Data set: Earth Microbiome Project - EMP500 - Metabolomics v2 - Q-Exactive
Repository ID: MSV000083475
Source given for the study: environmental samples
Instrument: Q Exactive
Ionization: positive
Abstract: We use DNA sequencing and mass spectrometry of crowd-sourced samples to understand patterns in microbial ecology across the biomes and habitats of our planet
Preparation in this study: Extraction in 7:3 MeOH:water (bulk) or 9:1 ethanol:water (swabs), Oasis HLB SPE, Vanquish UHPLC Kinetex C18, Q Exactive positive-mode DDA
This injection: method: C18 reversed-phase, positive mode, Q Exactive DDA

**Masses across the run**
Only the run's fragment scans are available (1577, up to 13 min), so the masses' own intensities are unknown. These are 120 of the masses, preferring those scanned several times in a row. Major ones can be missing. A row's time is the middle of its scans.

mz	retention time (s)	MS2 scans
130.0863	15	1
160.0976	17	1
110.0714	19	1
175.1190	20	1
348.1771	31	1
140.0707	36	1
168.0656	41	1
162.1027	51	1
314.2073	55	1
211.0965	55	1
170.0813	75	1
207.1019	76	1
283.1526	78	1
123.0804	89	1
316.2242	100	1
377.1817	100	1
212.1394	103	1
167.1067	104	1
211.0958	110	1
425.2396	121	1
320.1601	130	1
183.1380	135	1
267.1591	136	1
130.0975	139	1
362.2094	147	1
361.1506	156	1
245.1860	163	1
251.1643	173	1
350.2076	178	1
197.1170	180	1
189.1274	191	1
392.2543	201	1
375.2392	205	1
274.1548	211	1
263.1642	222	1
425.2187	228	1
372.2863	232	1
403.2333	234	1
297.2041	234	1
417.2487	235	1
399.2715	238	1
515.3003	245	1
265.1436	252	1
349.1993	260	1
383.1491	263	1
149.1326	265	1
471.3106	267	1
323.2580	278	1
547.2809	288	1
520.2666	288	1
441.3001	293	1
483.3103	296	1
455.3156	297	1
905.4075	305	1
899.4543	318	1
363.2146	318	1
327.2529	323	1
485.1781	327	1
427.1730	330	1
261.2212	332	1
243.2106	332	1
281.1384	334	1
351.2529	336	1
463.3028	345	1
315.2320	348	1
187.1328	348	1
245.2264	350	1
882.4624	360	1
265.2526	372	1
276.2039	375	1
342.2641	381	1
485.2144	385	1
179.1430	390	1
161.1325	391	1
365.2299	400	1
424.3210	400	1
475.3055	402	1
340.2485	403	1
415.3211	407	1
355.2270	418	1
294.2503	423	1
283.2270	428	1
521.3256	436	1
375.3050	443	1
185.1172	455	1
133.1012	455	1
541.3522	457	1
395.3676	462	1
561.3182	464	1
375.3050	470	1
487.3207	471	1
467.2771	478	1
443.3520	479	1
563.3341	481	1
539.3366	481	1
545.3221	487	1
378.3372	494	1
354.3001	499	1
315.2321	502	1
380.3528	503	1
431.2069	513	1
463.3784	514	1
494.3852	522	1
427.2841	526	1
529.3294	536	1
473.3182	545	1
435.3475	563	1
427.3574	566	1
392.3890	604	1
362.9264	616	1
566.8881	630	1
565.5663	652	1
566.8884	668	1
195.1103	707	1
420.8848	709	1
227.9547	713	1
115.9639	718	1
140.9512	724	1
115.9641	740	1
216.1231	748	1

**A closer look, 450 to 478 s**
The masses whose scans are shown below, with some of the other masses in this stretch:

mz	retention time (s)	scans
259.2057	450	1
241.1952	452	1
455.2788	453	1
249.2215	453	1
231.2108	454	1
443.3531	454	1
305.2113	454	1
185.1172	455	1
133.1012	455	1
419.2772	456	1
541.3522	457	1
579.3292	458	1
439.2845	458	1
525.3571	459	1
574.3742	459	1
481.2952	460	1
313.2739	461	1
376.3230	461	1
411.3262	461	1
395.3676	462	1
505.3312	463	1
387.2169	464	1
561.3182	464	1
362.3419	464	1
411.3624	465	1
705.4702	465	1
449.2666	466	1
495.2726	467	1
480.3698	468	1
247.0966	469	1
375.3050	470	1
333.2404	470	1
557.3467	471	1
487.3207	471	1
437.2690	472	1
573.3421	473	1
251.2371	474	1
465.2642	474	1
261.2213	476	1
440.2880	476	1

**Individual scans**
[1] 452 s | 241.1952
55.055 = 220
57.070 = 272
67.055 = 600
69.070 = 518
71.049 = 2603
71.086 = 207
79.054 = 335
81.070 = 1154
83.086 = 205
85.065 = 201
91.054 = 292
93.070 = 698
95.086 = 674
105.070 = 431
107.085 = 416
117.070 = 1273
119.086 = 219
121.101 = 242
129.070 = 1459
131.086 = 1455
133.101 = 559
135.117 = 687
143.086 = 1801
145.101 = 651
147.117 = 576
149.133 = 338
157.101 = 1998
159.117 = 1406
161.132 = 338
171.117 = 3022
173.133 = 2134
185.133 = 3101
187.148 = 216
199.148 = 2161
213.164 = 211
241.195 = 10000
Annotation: Tentative composition C18H25+.
Annotated peaks: m/z 55.055 C4H7+ (C14H18 lost) | m/z 57.070 C4H9+ (C14H16 lost) | m/z 67.055 C5H7+ (C13H18 lost) | m/z 69.070 C5H9+ (C13H16 lost) | m/z 71.086 C5H11+ (C13H14 lost) | m/z 79.054 C6H7+ (C12H18 lost) | m/z 81.070 C6H9+ (C12H16 lost) | m/z 83.086 C6H11+ (C12H14 lost) | m/z 91.054 C7H7+ (C11H18 lost) | m/z 93.070 C7H9+ (C11H16 lost) | m/z 95.086 C7H11+ (C11H14 lost) | m/z 105.070 C8H9+ (C10H16 lost) | m/z 107.085 C8H11+ (C10H14 lost) | m/z 117.070 C9H9+ (C9H16 lost) | m/z 119.086 C9H11+ (C9H14 lost) | m/z 129.070 C10H9+ (C8H16 lost) | m/z 131.086 C10H11+ (C8H14 lost) | m/z 143.086 C11H11+ (C7H14 lost) | m/z 145.101 C11H13+ (C7H12 lost) | m/z 147.117 C11H15+ (C7H10 lost) | m/z 149.133 C11H17+ (C7H8 lost) | m/z 157.101 C12H13+ (C6H12 lost) | m/z 159.117 C12H15+ (C6H10 lost) | m/z 161.132 C12H17+ (C6H8 lost) | m/z 171.117 C13H15+ (C5H10 lost) | m/z 173.133 C13H17+ (C5H8 lost) | m/z 185.133 C14H17+ (C4H8 lost) | m/z 187.148 C14H19+ (C4H6 lost) | m/z 199.148 C15H19+ (C3H6 lost) | m/z 213.164 C16H21+ (C2H4 lost) | m/z 241.195 precursor

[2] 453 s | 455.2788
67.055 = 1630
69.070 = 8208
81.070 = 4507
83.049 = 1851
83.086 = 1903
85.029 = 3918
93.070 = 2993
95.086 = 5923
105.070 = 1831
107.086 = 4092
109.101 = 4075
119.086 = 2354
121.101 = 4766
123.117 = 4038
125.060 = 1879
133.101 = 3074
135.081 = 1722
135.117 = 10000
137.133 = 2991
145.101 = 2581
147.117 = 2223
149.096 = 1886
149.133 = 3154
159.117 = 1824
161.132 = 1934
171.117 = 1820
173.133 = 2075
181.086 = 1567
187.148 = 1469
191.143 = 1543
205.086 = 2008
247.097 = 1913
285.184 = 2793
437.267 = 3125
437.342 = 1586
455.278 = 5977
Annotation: The ion is C28H39O5+. This ion alone may not settle the call.
Annotated peaks: m/z 67.055 C5H7+ | m/z 69.070 C5H9+ | m/z 81.070 C6H9+ | m/z 83.049 C5H7O+ | m/z 83.086 C6H11+ | m/z 85.029 C4H5O2+ | m/z 93.070 C7H9+ | m/z 95.086 C7H11+ | m/z 105.070 C8H9+ | m/z 107.086 C8H11+ | m/z 109.101 C8H13+ | m/z 119.086 C9H11+ | m/z 123.117 C9H15+ | m/z 125.060 C7H9O2+ | m/z 135.081 C9H11O+ | m/z 137.133 C10H17+ | m/z 145.101 C11H13+ | m/z 147.117 C11H15+ | m/z 149.096 C10H13O+ | m/z 149.133 C11H17+ | m/z 159.117 C12H15+ | m/z 161.132 C12H17+ | m/z 171.117 C13H15+ | m/z 173.133 C13H17+ | m/z 181.086 C10H13O3+ | m/z 187.148 C14H19+ | m/z 191.143 C13H19O+ | m/z 205.086 C12H13O3+ | m/z 247.097 C14H15O4+ | m/z 285.184 C19H25O2+ (C9H14O3 lost) | m/z 437.267 C28H37O4+ (H2O lost) | m/z 455.278 precursor

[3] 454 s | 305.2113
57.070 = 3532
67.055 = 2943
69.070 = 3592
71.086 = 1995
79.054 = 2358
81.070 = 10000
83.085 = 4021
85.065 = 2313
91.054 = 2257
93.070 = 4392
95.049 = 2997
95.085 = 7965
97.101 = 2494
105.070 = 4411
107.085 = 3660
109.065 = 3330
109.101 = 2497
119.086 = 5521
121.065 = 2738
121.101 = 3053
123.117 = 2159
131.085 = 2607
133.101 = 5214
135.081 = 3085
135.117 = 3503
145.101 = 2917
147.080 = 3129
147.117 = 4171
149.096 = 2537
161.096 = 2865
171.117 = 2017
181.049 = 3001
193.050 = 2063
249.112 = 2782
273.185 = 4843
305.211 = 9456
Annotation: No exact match. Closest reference: FA 18:4;O ([M+H-H2O]+ 275.2006), shifted by +30.0106 (+CH2O). That gives C19H29O3+. Treat the relationship as a lead only.
Annotated peaks: m/z 67.055 C5H7+ | m/z 69.070 C5H9+ | m/z 79.054 C6H7+ | m/z 81.070 C6H9+ | m/z 83.085 C6H11+ | m/z 85.065 C5H9O+ | m/z 91.054 C7H7+ | m/z 93.070 C7H9+ | m/z 95.049 C6H7O+ | m/z 95.085 C7H11+ | m/z 97.101 C7H13+ | m/z 105.070 C8H9+ | m/z 107.085 C8H11+ (C11H18O3 lost) | m/z 109.065 C7H9O+ (C12H20O2 lost) | m/z 109.101 C8H13+ (C11H16O3 lost) | m/z 119.086 C9H11+ (C10H18O3 lost) | m/z 121.065 C8H9O+ (C11H20O2 lost) | m/z 123.117 C9H15+ (C10H14O3 lost) | m/z 131.085 C10H11+ (C9H18O3 lost) | m/z 135.081 C9H11O+ (C10H18O2 lost) | m/z 145.101 C11H13+ (C8H16O3 lost) | m/z 147.080 C10H11O+ (C9H18O2 lost) | m/z 147.117 C11H15+ (C8H14O3 lost) | m/z 149.096 C10H13O+ (C9H16O2 lost) | m/z 161.096 C11H13O+ (C8H16O2 lost) | m/z 171.117 C13H15+ (C6H14O3 lost) | m/z 305.211 precursor

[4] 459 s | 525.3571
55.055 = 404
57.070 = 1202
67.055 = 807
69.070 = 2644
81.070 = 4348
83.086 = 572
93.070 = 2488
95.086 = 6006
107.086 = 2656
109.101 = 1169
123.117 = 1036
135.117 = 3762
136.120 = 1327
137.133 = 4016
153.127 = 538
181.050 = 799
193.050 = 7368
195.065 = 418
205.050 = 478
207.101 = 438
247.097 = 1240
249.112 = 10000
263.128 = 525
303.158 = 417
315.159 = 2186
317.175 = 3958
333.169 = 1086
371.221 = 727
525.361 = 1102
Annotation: Tentative composition C33H49O5+.
Annotated peaks: m/z 55.055 C4H7+ | m/z 57.070 C4H9+ | m/z 67.055 C5H7+ | m/z 69.070 C5H9+ | m/z 81.070 C6H9+ | m/z 83.086 C6H11+ | m/z 93.070 C7H9+ | m/z 95.086 C7H11+ | m/z 107.086 C8H11+ | m/z 109.101 C8H13+ | m/z 123.117 C9H15+ | m/z 137.133 C10H17+ | m/z 153.127 C10H17O+ | m/z 181.050 C9H9O4+ | m/z 193.050 C10H9O4+ | m/z 195.065 C10H11O4+ | m/z 205.050 C11H9O4+ | m/z 207.101 C12H15O3+ | m/z 247.097 C14H15O4+ | m/z 249.112 C14H17O4+ | m/z 263.128 C15H19O4+ | m/z 315.159 C19H23O4+ | m/z 317.175 C19H25O4+ | m/z 333.169 C19H25O5+ (C14H24 lost) | m/z 371.221 C23H31O4+ (C10H18O lost) | m/z 525.361 precursor

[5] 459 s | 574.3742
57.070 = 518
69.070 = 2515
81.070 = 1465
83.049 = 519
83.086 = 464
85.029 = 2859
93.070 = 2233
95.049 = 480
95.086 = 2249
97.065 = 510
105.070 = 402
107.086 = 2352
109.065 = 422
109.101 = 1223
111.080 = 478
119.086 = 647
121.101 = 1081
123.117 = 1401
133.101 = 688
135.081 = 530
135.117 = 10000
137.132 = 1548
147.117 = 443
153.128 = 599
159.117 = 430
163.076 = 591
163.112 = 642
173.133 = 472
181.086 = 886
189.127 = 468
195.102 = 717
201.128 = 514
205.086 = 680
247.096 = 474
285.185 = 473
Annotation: Tentative composition C33H52NO7+. This ion alone may not settle the call.
Annotated peaks: m/z 57.070 C4H9+ | m/z 69.070 C5H9+ | m/z 81.070 C6H9+ | m/z 83.049 C5H7O+ | m/z 83.086 C6H11+ | m/z 85.029 C4H5O2+ | m/z 93.070 C7H9+ | m/z 95.049 C6H7O+ | m/z 95.086 C7H11+ | m/z 97.065 C6H9O+ | m/z 105.070 C8H9+ | m/z 107.086 C8H11+ | m/z 109.065 C7H9O+ | m/z 109.101 C8H13+ | m/z 111.080 C7H11O+ | m/z 119.086 C9H11+ | m/z 123.117 C9H15+ | m/z 135.081 C9H11O+ | m/z 137.132 C10H17+ | m/z 147.117 C11H15+ | m/z 153.128 C10H17O+ | m/z 159.117 C12H15+ | m/z 163.076 C10H11O2+ | m/z 163.112 C11H15O+ | m/z 173.133 C13H17+ | m/z 181.086 C10H13O3+ | m/z 189.127 C13H17O+ | m/z 195.102 C11H15O3+ | m/z 201.128 C14H17O+ | m/z 205.086 C12H13O3+ | m/z 247.096 C14H15O4+ | m/z 285.185 C19H25O2+

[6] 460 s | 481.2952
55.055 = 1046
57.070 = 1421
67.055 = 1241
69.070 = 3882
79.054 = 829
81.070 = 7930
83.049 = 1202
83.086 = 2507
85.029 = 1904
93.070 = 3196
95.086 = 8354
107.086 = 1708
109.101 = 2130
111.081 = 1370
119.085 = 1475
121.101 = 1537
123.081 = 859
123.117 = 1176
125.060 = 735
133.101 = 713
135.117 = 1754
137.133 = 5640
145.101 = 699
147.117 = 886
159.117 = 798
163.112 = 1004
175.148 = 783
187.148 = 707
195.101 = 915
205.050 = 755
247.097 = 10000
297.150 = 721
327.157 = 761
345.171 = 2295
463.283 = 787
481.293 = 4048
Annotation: Tentative composition C30H41O5+.
Annotated peaks: m/z 55.055 C4H7+ | m/z 57.070 C4H9+ | m/z 67.055 C5H7+ | m/z 69.070 C5H9+ | m/z 79.054 C6H7+ | m/z 81.070 C6H9+ | m/z 83.049 C5H7O+ | m/z 83.086 C6H11+ | m/z 85.029 C4H5O2+ | m/z 93.070 C7H9+ | m/z 95.086 C7H11+ | m/z 107.086 C8H11+ | m/z 109.101 C8H13+ | m/z 111.081 C7H11O+ | m/z 119.085 C9H11+ | m/z 123.081 C8H11O+ | m/z 123.117 C9H15+ | m/z 125.060 C7H9O2+ | m/z 137.133 C10H17+ | m/z 145.101 C11H13+ | m/z 147.117 C11H15+ | m/z 159.117 C12H15+ | m/z 163.112 C11H15O+ | m/z 175.148 C13H19+ | m/z 187.148 C14H19+ | m/z 195.101 C11H15O3+ | m/z 205.050 C11H9O4+ | m/z 247.097 C14H15O4+ | m/z 345.171 C20H25O5+ (C10H16 lost) | m/z 463.283 C30H39O4+ (H2O lost) | m/z 481.293 precursor

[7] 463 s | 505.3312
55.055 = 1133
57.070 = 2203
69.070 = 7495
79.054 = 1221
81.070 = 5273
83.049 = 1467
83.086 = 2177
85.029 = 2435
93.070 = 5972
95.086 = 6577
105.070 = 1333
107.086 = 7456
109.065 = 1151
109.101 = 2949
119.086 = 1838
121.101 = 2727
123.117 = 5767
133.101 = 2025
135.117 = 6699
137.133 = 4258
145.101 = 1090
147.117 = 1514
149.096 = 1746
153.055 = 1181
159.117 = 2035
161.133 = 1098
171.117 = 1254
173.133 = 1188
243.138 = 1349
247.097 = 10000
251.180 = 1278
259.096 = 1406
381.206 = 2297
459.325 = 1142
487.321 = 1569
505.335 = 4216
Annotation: Tentative composition C33H45O4+.
Annotated peaks: m/z 55.055 C4H7+ | m/z 57.070 C4H9+ | m/z 69.070 C5H9+ | m/z 79.054 C6H7+ | m/z 81.070 C6H9+ | m/z 83.049 C5H7O+ | m/z 83.086 C6H11+ | m/z 85.029 C4H5O2+ | m/z 93.070 C7H9+ | m/z 95.086 C7H11+ | m/z 105.070 C8H9+ | m/z 107.086 C8H11+ | m/z 109.065 C7H9O+ | m/z 109.101 C8H13+ | m/z 119.086 C9H11+ | m/z 123.117 C9H15+ | m/z 137.133 C10H17+ | m/z 145.101 C11H13+ | m/z 147.117 C11H15+ | m/z 149.096 C10H13O+ | m/z 153.055 C8H9O3+ | m/z 159.117 C12H15+ | m/z 161.133 C12H17+ | m/z 171.117 C13H15+ | m/z 173.133 C13H17+ | m/z 243.138 C16H19O2+ | m/z 247.097 C14H15O4+ | m/z 259.096 C15H15O4+ | m/z 381.206 C24H29O4+ (C9H16 lost) | m/z 459.325 C32H43O2+ (CH2O2 lost) | m/z 487.321 C33H43O3+ (H2O lost) | m/z 505.335 precursor

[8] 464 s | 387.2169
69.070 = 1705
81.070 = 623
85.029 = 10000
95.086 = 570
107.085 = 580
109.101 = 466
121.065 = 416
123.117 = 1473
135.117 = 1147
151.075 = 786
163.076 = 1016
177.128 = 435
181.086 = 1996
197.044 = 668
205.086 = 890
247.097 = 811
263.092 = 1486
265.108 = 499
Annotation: The ion is C23H31O5+.
Annotated peaks: m/z 69.070 C5H9+ | m/z 81.070 C6H9+ | m/z 85.029 C4H5O2+ | m/z 95.086 C7H11+ | m/z 107.085 C8H11+ | m/z 109.101 C8H13+ | m/z 121.065 C8H9O+ | m/z 123.117 C9H15+ | m/z 151.075 C9H11O2+ | m/z 163.076 C10H11O2+ | m/z 177.128 C12H17O+ | m/z 181.086 C10H13O3+ | m/z 197.044 C9H9O5+ (C14H22 lost) | m/z 205.086 C12H13O3+ (C11H18O2 lost) | m/z 247.097 C14H15O4+ (C9H16O lost) | m/z 263.092 C14H15O5+ (C9H16 lost) | m/z 265.108 C14H17O5+ (C9H14 lost)

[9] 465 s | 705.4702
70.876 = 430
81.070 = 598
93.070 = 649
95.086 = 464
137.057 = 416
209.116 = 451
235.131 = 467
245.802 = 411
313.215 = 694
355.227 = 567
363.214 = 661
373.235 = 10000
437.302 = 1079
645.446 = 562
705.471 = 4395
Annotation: By mass alone: 93.070 C7H9+, 81.070 C6H9+.

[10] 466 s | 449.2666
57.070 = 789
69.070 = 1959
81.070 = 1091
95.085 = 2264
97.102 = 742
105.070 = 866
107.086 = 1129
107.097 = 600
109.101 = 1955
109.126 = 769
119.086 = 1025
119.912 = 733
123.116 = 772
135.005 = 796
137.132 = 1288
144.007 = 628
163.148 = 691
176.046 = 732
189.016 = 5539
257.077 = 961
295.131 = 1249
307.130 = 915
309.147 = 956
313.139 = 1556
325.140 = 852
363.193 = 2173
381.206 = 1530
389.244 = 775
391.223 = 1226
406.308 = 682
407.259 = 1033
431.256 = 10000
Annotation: Tentative formulas, best first: C27H38NaO4+ 0.35. Losses from the precursor: H2O to 431.256. By mass alone: 163.148 C12H19+, 119.086 C9H11+, 109.101 C8H13+, 107.086 C8H11+, 105.070 C8H9+, 95.085 C7H11+, 81.070 C6H9+, 69.070 C5H9+, 57.070 C4H9+.

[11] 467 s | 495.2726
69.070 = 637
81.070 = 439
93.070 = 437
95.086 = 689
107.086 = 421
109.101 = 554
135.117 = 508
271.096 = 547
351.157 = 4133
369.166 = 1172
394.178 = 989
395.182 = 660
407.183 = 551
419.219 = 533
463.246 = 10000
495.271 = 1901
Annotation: Tentative formulas, best first: C23H44O9P+ 0.44. Losses from the precursor: CH4O to 463.246. By mass alone: 109.101 C8H13+, 95.086 C7H11+, 69.070 C5H9+.

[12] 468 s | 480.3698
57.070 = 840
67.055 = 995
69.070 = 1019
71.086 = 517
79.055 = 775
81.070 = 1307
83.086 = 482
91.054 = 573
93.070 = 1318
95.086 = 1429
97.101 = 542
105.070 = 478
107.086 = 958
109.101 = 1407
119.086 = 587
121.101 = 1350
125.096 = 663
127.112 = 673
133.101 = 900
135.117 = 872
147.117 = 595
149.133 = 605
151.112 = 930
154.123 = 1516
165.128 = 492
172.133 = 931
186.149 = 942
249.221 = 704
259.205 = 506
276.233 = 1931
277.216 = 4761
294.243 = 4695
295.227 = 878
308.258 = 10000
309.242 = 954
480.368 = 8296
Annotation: Tentative formulas, best first: C28H50NO5+ 0.85. If right, neutral C28H49NO5, [M+H]+. Assuming C28H50NO5+: fragments: 309.242 C19H33O3+, 308.258 C19H34NO2+, 295.227 C18H31O3+, 294.243 C18H32NO2+, 277.216 C18H29O2+, 276.233 C18H30NO+, 259.205 C18H27O+, 249.221 C17H29O+, 186.149 C10H20NO2+, 172.133 C9H18NO2+, 165.128 C11H17O+, 154.123 C9H16NO+, 151.112 C10H15O+, 149.133 C11H17+, 147.117 C11H15+, 127.112 C8H15O+, 125.096 C8H13O+, 119.086 C9H11+, 109.101 C8H13+, 107.086 C8H11+, 105.070 C8H9+, 97.101 C7H13+, 95.086 C7H11+, 93.070 C7H9+, 91.054 C7H7+, 83.086 C6H11+, 81.070 C6H9+, 79.055 C6H7+, 71.086 C5H11+, 69.070 C5H9+, 67.055 C5H7+, 57.070 C4H9+.

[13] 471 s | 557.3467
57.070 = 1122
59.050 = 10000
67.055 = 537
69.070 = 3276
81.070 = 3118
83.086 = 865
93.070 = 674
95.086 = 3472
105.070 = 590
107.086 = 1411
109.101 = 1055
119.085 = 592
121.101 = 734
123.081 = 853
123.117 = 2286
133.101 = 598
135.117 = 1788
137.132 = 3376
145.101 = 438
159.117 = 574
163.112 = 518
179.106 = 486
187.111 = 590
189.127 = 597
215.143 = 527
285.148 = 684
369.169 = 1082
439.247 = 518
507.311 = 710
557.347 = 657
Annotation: Tentative composition C33H49O7+. The call may need more than this one scan.
Annotated peaks: m/z 57.070 C4H9+ | m/z 59.050 C3H7O+ | m/z 67.055 C5H7+ | m/z 69.070 C5H9+ | m/z 81.070 C6H9+ | m/z 83.086 C6H11+ | m/z 93.070 C7H9+ | m/z 95.086 C7H11+ | m/z 105.070 C8H9+ | m/z 107.086 C8H11+ | m/z 109.101 C8H13+ | m/z 119.085 C9H11+ | m/z 123.081 C8H11O+ | m/z 123.117 C9H15+ | m/z 137.132 C10H17+ | m/z 145.101 C11H13+ | m/z 159.117 C12H15+ | m/z 163.112 C11H15O+ | m/z 179.106 C11H15O2+ | m/z 187.111 C13H15O+ | m/z 189.127 C13H17O+ | m/z 215.143 C15H19O+ | m/z 285.148 C18H21O3+ | m/z 369.169 C22H25O5+ (C11H24O2 lost) | m/z 439.247 C27H35O5+ (C6H14O2 lost) | m/z 507.311 C32H43O5+ | m/z 557.347 precursor

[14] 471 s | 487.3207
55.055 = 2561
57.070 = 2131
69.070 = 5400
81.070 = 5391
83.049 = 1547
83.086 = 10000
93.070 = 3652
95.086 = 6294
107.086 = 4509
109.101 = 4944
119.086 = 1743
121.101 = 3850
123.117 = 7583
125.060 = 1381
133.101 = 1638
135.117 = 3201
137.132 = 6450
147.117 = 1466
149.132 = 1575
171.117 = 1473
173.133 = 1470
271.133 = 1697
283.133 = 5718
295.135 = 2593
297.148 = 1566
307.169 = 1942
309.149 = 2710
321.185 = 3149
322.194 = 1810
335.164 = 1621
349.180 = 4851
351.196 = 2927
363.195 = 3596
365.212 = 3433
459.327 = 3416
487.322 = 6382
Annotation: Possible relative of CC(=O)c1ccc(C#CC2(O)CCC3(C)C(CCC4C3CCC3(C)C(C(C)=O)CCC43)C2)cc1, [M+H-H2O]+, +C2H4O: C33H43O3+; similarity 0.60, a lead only. Tentative formulas, best first: C33H43O3+ 0.86. Assuming C33H43O3+: fragments: 459.327 C32H43O2+, 365.212 C24H29O3+, 363.195 C24H27O3+, 351.196 C23H27O3+, 349.180 C23H25O3+, 335.164 C22H23O3+, 321.185 C22H25O2+, 309.149 C20H21O3+, 307.169 C21H23O2+, 297.148 C19H21O3+, 283.133 C18H19O3+, 271.133 C17H19O3+, 173.133 C13H17+, 171.117 C13H15+, 149.132 C11H17+, 147.117 C11H15+, 137.132 C10H17+, 125.060 C7H9O2+, 123.117 C9H15+, 119.086 C9H11+, 109.101 C8H13+, 107.086 C8H11+, 95.086 C7H11+, 93.070 C7H9+, 83.086 C6H11+, 83.049 C5H7O+, 81.070 C6H9+, 69.070 C5H9+, 57.070 C4H9+, 55.055 C4H7+. Losses from the precursor: CO to 459.327.

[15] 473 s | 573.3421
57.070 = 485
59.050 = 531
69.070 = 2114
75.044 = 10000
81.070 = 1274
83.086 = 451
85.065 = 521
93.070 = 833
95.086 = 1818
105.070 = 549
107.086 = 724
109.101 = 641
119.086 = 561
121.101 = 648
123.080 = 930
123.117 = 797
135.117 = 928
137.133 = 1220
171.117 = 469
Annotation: Tentative formulas, best first: C33H49O8+ 0.85. If right, neutral C33H48O8, [M+H]+. Assuming C33H49O8+: fragment formulas: 171.117 C13H15+, 137.133 C10H17+, 123.117 C9H15+, 123.080 C8H11O+, 119.086 C9H11+, 109.101 C8H13+, 107.086 C8H11+, 105.070 C8H9+, 95.086 C7H11+, 93.070 C7H9+, 85.065 C5H9O+, 83.086 C6H11+, 81.070 C6H9+, 75.044 C3H7O2+, 69.070 C5H9+, 59.050 C3H7O+, 57.070 C4H9+.

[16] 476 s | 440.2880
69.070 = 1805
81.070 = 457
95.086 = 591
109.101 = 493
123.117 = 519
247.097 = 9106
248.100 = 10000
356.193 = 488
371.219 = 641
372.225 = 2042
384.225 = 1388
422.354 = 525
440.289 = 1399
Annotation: Tentative composition C28H39O4+. The selected precursor is its M+1 isotope peak.

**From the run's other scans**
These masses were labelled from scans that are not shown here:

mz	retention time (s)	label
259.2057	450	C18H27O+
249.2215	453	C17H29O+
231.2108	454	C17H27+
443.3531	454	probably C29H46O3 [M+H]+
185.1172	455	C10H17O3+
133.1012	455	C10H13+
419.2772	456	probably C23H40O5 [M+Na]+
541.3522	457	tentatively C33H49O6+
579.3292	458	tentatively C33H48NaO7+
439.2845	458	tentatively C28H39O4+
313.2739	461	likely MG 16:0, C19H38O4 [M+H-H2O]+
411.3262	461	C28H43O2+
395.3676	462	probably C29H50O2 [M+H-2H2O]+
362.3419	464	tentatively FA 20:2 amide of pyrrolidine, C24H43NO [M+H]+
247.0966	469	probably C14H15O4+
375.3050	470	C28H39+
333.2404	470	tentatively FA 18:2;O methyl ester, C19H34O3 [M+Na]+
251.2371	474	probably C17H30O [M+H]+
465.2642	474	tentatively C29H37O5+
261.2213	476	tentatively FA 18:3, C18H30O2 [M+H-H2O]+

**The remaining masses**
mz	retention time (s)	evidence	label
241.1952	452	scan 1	tentatively C18H25+
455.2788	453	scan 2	probably C28H39O5+
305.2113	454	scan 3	C19H29O3+
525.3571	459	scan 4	tentatively C33H49O5+
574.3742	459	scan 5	tentatively C33H52NO7+
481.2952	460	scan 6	tentatively C30H41O5+
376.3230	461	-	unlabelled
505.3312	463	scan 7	tentatively C33H45O4+
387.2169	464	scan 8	C23H31O5+
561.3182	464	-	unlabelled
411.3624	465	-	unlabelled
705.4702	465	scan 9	unlabelled
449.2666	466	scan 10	unlabelled
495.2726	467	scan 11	unlabelled
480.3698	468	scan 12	unlabelled
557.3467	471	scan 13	tentatively C33H49O7+
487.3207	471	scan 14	unlabelled
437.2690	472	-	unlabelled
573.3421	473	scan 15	unlabelled
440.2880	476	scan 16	perhaps an isotope peak of C28H39O4+